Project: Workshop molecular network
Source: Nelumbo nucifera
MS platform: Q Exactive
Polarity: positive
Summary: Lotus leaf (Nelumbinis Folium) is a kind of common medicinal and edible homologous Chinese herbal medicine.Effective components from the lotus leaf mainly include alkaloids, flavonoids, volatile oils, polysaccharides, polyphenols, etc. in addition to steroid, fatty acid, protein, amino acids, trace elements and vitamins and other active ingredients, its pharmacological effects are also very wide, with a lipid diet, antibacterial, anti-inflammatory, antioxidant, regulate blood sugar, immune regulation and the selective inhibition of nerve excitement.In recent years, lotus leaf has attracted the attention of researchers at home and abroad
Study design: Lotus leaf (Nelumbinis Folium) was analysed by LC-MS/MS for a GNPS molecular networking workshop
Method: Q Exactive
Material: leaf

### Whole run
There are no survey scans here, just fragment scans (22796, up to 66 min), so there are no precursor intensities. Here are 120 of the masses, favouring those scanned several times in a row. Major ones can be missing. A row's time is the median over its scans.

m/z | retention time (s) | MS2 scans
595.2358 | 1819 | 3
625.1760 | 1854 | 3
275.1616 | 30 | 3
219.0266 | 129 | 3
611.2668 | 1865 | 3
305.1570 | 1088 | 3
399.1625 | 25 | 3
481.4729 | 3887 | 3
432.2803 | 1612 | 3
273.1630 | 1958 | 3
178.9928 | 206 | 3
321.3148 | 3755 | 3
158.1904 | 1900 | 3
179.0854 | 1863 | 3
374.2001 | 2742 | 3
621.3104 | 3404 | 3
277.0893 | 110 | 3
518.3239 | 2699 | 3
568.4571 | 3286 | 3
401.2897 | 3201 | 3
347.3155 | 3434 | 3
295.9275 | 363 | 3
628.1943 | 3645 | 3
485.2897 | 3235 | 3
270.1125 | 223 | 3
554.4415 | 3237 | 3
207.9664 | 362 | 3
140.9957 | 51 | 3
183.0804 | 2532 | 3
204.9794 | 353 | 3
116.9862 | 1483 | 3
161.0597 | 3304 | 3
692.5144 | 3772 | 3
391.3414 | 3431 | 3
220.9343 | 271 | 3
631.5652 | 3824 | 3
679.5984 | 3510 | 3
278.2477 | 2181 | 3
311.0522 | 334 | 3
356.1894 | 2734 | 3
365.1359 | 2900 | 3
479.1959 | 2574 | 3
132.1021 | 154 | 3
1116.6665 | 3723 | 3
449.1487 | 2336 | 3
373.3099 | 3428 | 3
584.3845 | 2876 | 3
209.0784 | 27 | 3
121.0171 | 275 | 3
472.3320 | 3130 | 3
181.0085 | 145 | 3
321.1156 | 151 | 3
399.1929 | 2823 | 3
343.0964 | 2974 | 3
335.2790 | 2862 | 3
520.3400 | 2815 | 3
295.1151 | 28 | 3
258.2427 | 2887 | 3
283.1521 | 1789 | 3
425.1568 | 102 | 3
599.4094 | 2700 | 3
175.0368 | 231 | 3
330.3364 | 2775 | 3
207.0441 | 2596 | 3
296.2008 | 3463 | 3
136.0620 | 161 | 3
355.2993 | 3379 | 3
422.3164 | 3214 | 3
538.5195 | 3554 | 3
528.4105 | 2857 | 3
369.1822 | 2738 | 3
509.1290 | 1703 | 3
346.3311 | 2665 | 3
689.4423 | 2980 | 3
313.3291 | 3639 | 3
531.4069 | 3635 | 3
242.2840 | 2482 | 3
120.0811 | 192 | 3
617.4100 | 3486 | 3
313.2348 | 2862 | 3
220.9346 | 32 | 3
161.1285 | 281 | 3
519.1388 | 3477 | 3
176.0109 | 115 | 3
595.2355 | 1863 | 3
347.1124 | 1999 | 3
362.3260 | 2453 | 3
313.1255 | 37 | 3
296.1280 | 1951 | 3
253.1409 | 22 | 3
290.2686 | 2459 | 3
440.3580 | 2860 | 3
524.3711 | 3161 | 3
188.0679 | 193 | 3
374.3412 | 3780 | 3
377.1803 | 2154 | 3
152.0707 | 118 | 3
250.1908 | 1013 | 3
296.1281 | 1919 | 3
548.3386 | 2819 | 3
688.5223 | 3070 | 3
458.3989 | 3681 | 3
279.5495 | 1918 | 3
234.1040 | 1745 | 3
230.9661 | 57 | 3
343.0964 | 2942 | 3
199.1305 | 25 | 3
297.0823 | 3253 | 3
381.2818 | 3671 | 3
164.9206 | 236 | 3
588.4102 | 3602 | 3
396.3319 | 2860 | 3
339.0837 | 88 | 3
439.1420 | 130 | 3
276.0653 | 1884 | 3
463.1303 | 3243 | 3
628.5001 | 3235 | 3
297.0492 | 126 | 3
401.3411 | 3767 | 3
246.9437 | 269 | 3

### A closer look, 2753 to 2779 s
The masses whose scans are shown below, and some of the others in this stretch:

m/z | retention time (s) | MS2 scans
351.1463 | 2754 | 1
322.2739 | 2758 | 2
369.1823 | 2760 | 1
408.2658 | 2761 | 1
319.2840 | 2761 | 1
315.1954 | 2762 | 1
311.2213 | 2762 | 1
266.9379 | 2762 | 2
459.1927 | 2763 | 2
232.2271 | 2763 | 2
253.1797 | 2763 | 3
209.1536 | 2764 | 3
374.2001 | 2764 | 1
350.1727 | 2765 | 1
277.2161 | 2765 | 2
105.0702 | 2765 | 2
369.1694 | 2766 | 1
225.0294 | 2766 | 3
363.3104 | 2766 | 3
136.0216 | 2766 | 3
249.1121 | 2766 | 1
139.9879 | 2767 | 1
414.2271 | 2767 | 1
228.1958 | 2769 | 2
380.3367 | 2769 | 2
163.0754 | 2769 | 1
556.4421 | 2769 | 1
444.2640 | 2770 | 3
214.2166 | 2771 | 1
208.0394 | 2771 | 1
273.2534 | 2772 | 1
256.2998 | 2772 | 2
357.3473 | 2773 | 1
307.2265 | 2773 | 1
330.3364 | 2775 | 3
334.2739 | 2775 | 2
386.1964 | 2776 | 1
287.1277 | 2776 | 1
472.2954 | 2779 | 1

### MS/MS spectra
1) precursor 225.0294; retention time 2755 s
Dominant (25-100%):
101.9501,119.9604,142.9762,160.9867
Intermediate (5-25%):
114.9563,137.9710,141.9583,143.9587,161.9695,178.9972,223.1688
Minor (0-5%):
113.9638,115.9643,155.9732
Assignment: Reads as inorganic or metal-containing ion.

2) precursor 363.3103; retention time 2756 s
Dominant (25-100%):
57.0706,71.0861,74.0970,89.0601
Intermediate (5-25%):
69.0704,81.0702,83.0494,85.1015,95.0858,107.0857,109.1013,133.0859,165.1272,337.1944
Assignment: Tentatively 3,6,9,12-Tetraoxatetracosan-1-ol, CCCCCCCCCCCCOCCOCCOCCOCCO or a related isomer (C20H42O5, [M+H]+). Likely class: Organooxygen compounds.
Chance of each structure for C20H42O5 [M+H]+:
3,6,9,12-Tetraoxatetracosan-1-ol, CCCCCCCCCCCCOCCOCCOCCOCCO, p=31%
something else, p=69%
Peak assignments:
165.1272 C11H17O+
109.1013 C8H13+
107.0857 C8H11+
95.0858 C7H11+
85.1015 C6H13+
83.0494 C5H7O+
81.0702 C6H9+
71.0861 C5H11+
69.0704 C5H9+
57.0706 C4H9+

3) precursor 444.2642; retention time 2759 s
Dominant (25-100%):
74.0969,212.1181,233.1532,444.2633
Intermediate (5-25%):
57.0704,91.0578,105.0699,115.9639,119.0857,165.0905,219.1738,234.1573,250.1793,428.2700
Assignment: Low-mass fragments fit 119.0857 C9H11+, 105.0699 C8H9+, 74.0969 C4H12N+, 57.0704 C4H9+.

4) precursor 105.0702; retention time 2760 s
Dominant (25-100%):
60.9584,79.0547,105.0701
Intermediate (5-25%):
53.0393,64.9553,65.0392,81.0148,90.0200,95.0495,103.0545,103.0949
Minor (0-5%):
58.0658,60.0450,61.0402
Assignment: Ion formula C8H9+; adduct and structure open.

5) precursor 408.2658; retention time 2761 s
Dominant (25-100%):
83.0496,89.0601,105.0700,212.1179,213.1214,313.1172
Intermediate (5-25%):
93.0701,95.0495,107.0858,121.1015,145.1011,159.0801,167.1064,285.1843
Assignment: Low-mass fragments fit 159.0801 C11H11O+, 145.1011 C11H13+, 121.1015 C9H13+, 107.0858 C8H11+, 105.0700 C8H9+, 95.0495 C6H7O+, 93.0701 C7H9+, 89.0601 C4H9O2+, 83.0496 C5H7O+. Possible markers: 89.0601 (polyethylene glycol unit).

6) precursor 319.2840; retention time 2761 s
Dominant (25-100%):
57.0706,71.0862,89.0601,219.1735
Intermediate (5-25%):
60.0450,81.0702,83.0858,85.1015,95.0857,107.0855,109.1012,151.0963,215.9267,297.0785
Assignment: [M+H]+ of C18H38O4; probably Triethylene Glycol Monododecyl Ether, CCCCCCCCCCCCOCCOCCOCCO or a near isomer. Likely class: Organooxygen compounds.
Chance of each structure for C18H38O4 [M+H]+:
Triethylene Glycol Monododecyl Ether, CCCCCCCCCCCCOCCOCCOCCO, p=37%
something else, p=63%
Peak assignments:
151.0963 C6H15O4+ (loss of C12H24)
109.1012 C8H13+
107.0855 C8H11+
95.0857 C7H11+
85.1015 C6H13+
83.0858 C6H11+
81.0702 C6H9+
71.0862 C5H11+
57.0706 C4H9+

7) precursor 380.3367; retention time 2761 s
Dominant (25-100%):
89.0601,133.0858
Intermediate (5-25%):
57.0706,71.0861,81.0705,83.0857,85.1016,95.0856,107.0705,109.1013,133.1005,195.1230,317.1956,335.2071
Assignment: 3,6,9,12-Tetraoxatetracosan-1-ol, CCCCCCCCCCCCOCCOCCOCCOCCO or a close isomer (C20H42O5, [M+NH4]+). Likely class: Organooxygen compounds.
Chance of each structure for C20H42O5 [M+NH4]+:
3,6,9,12-Tetraoxatetracosan-1-ol, CCCCCCCCCCCCOCCOCCOCCOCCO, p=38%
2-[2-[2-[2-(5-methylundecoxy)ethoxy]ethoxy]ethoxy]ethanol, CCCCCCC(C)CCCCOCCOCCOCCOCCO, p=5%
something else, p=57%
Peak assignments:
195.1230 C8H19O5+ (loss of C12H27N)
133.1005 C10H13+
109.1013 C8H13+
107.0705 C4H11O3+
95.0856 C7H11+
85.1016 C6H13+
83.0857 C6H11+
81.0705 C6H9+
71.0861 C5H11+
57.0706 C4H9+

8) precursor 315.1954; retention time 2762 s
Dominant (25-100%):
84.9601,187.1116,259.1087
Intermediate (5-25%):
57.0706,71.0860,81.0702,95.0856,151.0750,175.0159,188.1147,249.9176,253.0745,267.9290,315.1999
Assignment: Tentatively CC(C)c1ccc2c(c1)C(=O)CC1C(C)(C(=O)O)CCCC21C or a related isomer (C20H26O3, [M+H]+).
Chance of each structure for C20H26O3 [M+H]+:
CC(C)c1ccc2c(c1)C(=O)CC1C(C)(C(=O)O)CCCC21C, p=21%
something else, p=79%
Peak assignments:
187.1116 C13H15O+ (loss of C7H12O2)
151.0750 C9H11O2+ (loss of C11H16O)
95.0856 C7H11+
81.0702 C6H9+
71.0860 C5H11+
57.0706 C4H9+

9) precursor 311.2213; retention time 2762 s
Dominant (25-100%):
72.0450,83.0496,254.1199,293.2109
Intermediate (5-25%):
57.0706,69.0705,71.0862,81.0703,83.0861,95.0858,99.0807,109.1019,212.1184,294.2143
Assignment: C18H31O4+; most likely C18H30O4 as [M+H]+. No structure assigned.
Peak assignments:
293.2109 C18H29O3+ (loss of H2O)
109.1019 C8H13+
99.0807 C6H11O+
95.0858 C7H11+
83.0861 C6H11+
83.0496 C5H7O+
81.0703 C6H9+
71.0862 C5H11+
69.0705 C5H9+
57.0706 C4H9+

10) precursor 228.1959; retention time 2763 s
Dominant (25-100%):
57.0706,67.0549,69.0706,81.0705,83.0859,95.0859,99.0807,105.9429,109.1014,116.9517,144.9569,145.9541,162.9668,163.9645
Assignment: Ion formula C13H26NO2+; adduct and structure open.

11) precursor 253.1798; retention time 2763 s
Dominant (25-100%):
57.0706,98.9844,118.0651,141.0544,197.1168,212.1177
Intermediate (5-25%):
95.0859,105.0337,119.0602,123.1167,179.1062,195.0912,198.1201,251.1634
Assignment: C15H25O3+; most likely C15H24O3 as [M+H]+. No structure assigned.
Peak assignments:
197.1168 C11H17O3+ (loss of C4H8)
179.1062 C11H15O2+ (loss of C4H10O)
141.0544 C7H9O3+ (loss of C8H16)
123.1167 C9H15+ (loss of C6H10O3)
105.0337 C7H5O+
95.0859 C7H11+ (loss of C8H14O3)
57.0706 C4H9+ (loss of C11H16O3)

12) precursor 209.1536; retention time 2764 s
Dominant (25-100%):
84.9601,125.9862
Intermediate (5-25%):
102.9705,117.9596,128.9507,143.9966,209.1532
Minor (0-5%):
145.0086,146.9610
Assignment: Best ion formula, uncertain: C13H21O2+. This spectrum alone may not be enough to confirm it. Much of the strong signal is not assigned to this ion.

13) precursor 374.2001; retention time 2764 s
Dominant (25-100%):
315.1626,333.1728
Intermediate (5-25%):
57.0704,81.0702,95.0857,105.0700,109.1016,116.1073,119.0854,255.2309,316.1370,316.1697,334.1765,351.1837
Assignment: Low-mass fragments fit 119.0854 C9H11+, 116.1073 C6H14NO+, 109.1016 C8H13+, 105.0700 C8H9+, 95.0857 C7H11+, 81.0702 C6H9+, 57.0704 C4H9+. Formula candidates: C18H32NO5S+, score 0.24.

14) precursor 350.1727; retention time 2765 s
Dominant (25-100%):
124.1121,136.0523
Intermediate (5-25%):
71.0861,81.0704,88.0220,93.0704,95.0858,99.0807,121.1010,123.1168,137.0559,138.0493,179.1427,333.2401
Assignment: Low-mass fragments fit 124.1121 C8H14N+, 123.1168 C9H15+, 121.1010 C9H13+, 99.0807 C6H11O+, 95.0858 C7H11+, 93.0704 C7H9+, 81.0704 C6H9+, 71.0861 C5H11+.

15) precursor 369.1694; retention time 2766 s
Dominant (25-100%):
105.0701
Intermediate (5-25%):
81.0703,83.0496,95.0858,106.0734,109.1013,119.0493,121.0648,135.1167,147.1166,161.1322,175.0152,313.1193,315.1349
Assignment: Best ion formula, uncertain: C22H25O5+.
Peak assignments:
161.1322 C12H17+
147.1166 C11H15+
135.1167 C10H15+
121.0648 C8H9O+
119.0493 C8H7O+
109.1013 C8H13+
105.0701 C8H9+
95.0858 C7H11+
83.0496 C5H7O+
81.0703 C6H9+

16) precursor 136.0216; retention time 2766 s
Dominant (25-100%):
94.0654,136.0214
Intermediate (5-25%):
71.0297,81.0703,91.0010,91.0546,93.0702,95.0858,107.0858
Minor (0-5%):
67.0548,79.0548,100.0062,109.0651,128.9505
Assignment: Best ion formula, uncertain: C7H6NS+. This spectrum alone may not be enough to confirm it.

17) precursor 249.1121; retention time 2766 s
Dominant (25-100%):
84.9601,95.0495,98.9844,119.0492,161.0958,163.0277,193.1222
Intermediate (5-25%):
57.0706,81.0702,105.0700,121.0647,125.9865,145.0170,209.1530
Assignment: C14H17O4+; most likely C14H16O4 as [M+H]+. No structure assigned.
Peak assignments:
193.1222 C12H17O2+ (loss of C2O2)
161.0958 C11H13O+ (loss of C3H4O3)
121.0647 C8H9O+ (loss of C6H8O3)
119.0492 C8H7O+ (loss of C6H10O3)
105.0700 C8H9+ (loss of C6H8O4)
95.0495 C6H7O+ (loss of C8H10O3)
81.0702 C6H9+ (loss of C8H8O4)
57.0706 C4H9+ (loss of C10H8O4)

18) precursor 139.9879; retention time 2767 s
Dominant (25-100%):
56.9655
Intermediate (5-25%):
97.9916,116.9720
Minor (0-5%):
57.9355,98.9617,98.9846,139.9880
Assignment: Reads as inorganic or metal-containing ion.

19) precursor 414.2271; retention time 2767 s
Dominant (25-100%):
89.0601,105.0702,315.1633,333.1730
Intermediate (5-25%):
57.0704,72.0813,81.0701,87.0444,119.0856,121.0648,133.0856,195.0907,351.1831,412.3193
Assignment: Best ion formula, uncertain: C24H32NO5+.
Peak assignments:
351.1831 C22H25NO3+•
333.1730 C22H23NO2+•
121.0648 C8H9O+
119.0856 C9H11+
105.0702 C8H9+
87.0444 C4H7O2+
81.0701 C6H9+
72.0813 C4H10N+
57.0704 C4H9+

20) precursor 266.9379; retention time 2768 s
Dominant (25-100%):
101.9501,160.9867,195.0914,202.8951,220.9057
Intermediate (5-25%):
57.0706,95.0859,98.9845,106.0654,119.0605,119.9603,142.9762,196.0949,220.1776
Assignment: No annotation.

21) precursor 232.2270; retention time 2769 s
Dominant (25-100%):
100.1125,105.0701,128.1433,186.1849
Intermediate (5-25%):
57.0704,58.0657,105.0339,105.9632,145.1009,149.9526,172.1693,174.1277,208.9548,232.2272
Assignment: Best ion formula, uncertain: C13H30NO2+.
Peak assignments:
232.2272 C13H30NO2+ (precursor)
186.1849 C11H24NO+ (loss of C2H6O)
172.1693 C10H22NO+ (loss of C3H8O)
128.1433 C8H18N+ (loss of C5H12O2)
100.1125 C6H14N+ (loss of C7H16O2)
58.0657 C3H8N+ (loss of C10H22O2)
57.0704 C4H9+ (loss of C9H21NO2)

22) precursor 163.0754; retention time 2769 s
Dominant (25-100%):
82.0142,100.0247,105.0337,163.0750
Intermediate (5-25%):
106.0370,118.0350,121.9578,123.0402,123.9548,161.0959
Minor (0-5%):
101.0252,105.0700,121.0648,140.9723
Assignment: Ion formula C10H11O2+; adduct and structure open. Much of the strong signal is not assigned to this ion.

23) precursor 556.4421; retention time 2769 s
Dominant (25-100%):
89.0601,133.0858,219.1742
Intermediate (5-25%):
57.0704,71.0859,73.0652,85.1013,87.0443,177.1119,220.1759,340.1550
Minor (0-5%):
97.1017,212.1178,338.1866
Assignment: Tentatively Octaethylene glycol monododecyl ether, CCCCCCCCCCCCOCCOCCOCCOCCOCCOCCOCCOCCO or a related isomer (C28H58O9, [M+NH4]+). Likely class: Organooxygen compounds.
Chance of each structure for C28H58O9 [M+NH4]+:
Octaethylene glycol monododecyl ether, CCCCCCCCCCCCOCCOCCOCCOCCOCCOCCOCCOCCO, p=42%
something else, p=58%
Peak assignments:
219.1742 C15H23O+
177.1119 C8H17O4+
133.0858 C6H13O3+
89.0601 C4H9O2+
87.0443 C4H7O2+
85.1013 C6H13+
73.0652 C4H9O+
71.0859 C5H11+
57.0704 C4H9+

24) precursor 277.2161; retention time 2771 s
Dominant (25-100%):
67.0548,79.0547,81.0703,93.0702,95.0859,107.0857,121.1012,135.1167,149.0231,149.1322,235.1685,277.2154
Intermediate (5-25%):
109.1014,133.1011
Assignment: Ion formula C18H29O2+; adduct and structure open.
Peak assignments:
277.2154 C18H29O2+ (precursor)
149.1322 C11H17+ (loss of C7H12O2)
135.1167 C10H15+ (loss of C8H14O2)
133.1011 C10H13+ (loss of C8H16O2)
121.1012 C9H13+ (loss of C9H16O2)
109.1014 C8H13+ (loss of C10H16O2)
107.0857 C8H11+ (loss of C10H18O2)
95.0859 C7H11+ (loss of C11H18O2)
93.0702 C7H9+ (loss of C11H20O2)
81.0703 C6H9+ (loss of C12H20O2)
79.0547 C6H7+ (loss of C12H22O2)
67.0548 C5H7+

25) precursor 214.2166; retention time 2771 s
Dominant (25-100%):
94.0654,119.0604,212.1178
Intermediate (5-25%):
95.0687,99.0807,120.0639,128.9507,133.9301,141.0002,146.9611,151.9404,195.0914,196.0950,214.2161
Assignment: Best ion formula, uncertain: C13H28NO+.

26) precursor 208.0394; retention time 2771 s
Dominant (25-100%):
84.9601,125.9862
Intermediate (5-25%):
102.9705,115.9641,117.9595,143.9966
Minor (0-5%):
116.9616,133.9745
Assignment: Likely calcium adduct ion: CaC7H10N3O2+.

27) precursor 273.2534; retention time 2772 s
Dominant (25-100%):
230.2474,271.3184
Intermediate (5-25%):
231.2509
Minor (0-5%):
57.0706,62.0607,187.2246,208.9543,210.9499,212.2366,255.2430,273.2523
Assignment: Best ion formula, uncertain: C15H33N2O2+. This ion alone may not settle the call. Much of the strong signal is not assigned to this ion.

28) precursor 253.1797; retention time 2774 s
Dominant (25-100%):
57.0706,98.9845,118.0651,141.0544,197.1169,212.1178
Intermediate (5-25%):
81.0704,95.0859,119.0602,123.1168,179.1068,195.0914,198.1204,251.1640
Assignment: C15H25O3+; most likely C15H24O3 as [M+H]+. No structure assigned.
Peak assignments:
197.1169 C11H17O3+ (loss of C4H8)
179.1068 C11H15O2+ (loss of C4H10O)
141.0544 C7H9O3+ (loss of C8H16)
123.1168 C9H15+ (loss of C6H10O3)
95.0859 C7H11+ (loss of C8H14O3)
81.0704 C6H9+ (loss of C9H16O3)
57.0706 C4H9+ (loss of C11H16O3)

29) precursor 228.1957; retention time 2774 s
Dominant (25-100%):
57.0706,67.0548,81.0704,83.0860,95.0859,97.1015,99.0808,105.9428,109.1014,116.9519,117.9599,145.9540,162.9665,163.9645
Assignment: Tentatively 1-(heptan-2-ylamino)cyclopentane-1-carboxylic acid, CCCCCC(C)NC1(C(=O)O)CCCC1 or a related isomer (C13H25NO2, [M+H]+).
Chance of each structure for C13H25NO2 [M+H]+:
1-(heptan-2-ylamino)cyclopentane-1-carboxylic acid, CCCCCC(C)NC1(C(=O)O)CCCC1, p=43%
something else, p=57%
Peak assignments:
109.1014 C8H13+ (loss of C5H13NO2)
99.0808 C6H11O+ (loss of C7H15NO)
97.1015 C7H13+ (loss of C6H13NO2)
95.0859 C7H11+ (loss of C6H15NO2)
83.0860 C6H11+ (loss of C7H15NO2)
81.0704 C6H9+ (loss of C7H17NO2)
67.0548 C5H7+ (loss of C8H19NO2)
57.0706 C4H9+ (loss of C9H17NO2)

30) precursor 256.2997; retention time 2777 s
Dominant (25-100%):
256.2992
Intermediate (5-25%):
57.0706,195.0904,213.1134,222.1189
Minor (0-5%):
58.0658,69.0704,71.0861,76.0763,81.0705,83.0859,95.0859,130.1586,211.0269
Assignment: Best ion formula, uncertain: C17H38N+.

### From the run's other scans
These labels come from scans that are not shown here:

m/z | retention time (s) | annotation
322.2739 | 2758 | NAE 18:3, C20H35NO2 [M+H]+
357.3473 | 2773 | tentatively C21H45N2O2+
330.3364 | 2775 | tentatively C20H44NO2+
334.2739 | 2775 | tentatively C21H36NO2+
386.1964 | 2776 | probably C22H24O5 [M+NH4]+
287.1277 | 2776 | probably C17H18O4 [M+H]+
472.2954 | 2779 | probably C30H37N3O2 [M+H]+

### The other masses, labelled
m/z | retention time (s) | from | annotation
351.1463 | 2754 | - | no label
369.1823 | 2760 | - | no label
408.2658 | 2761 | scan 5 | no label
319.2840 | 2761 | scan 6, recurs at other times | likely Triethylene Glycol Monododecyl Ether or an isomer, C18H38O4 [M+H]+, usually a lab contaminant (perhaps background, or a peak's tail)
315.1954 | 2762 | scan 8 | tentatively CC(C)c1ccc2c(c1)C(=O)CC1C(C)(C(=O)O)CCCC21C or an isomer, C20H26O3 [M+H]+
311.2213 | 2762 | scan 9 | probably C18H30O4 [M+H]+
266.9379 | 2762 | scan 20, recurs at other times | no label (perhaps background, or a peak's tail)
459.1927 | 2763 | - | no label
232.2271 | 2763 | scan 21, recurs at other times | tentatively C13H30NO2+ (perhaps background, or a peak's tail)
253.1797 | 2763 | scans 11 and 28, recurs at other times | probably C15H24O3 [M+H]+ (perhaps background, or a peak's tail)
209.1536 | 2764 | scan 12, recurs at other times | tentatively C13H21O2+ (the spectrum may be mixed) (perhaps background, or a peak's tail)
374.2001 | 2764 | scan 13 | no label
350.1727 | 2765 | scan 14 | no label
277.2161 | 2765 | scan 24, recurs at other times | C18H29O2+ (perhaps background, or a peak's tail)
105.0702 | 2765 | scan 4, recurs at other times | probably C8H9+ (perhaps background, or a peak's tail)
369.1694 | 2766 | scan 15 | tentatively C22H25O5+
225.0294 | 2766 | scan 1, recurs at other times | probably an inorganic or metal-containing ion (perhaps background, or a peak's tail)
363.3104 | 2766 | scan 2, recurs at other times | tentatively 3,6,9,12-Tetraoxatetracosan-1-ol or an isomer, C20H42O5 [M+H]+, usually a lab contaminant (perhaps background, or a peak's tail)
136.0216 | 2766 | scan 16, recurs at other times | tentatively C7H6NS+ (perhaps background, or a peak's tail)
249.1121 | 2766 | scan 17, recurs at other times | probably C14H16O4 [M+H]+ (perhaps background, or a peak's tail)
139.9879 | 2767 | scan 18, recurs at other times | probably an inorganic or metal-containing ion (perhaps background, or a peak's tail)
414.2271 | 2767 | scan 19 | tentatively C24H32NO5+
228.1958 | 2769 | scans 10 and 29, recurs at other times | tentatively 1-(heptan-2-ylamino)cyclopentane-1-carboxylic acid or an isomer, C13H25NO2 [M+H]+ (perhaps background, or a peak's tail)
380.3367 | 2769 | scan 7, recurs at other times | 3,6,9,12-Tetraoxatetracosan-1-ol or an isomer, C20H42O5 [M+NH4]+, usually a lab contaminant (perhaps background, or a peak's tail)
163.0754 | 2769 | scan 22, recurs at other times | probably C10H11O2+ (the spectrum may be mixed) (perhaps background, or a peak's tail)
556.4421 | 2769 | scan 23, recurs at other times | tentatively Octaethylene glycol monododecyl ether or an isomer, C28H58O9 [M+NH4]+, usually a lab contaminant (perhaps background, or a peak's tail)
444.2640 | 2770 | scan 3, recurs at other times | no label (perhaps background, or a peak's tail)
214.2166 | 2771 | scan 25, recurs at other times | tentatively C13H28NO+ (perhaps background, or a peak's tail)
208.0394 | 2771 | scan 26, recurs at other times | probably a calcium adduct ion (perhaps background, or a peak's tail)
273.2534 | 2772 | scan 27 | tentatively C15H33N2O2+ (the spectrum may be mixed)
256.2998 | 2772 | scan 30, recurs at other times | tentatively C17H38N+ (perhaps background, or a peak's tail)
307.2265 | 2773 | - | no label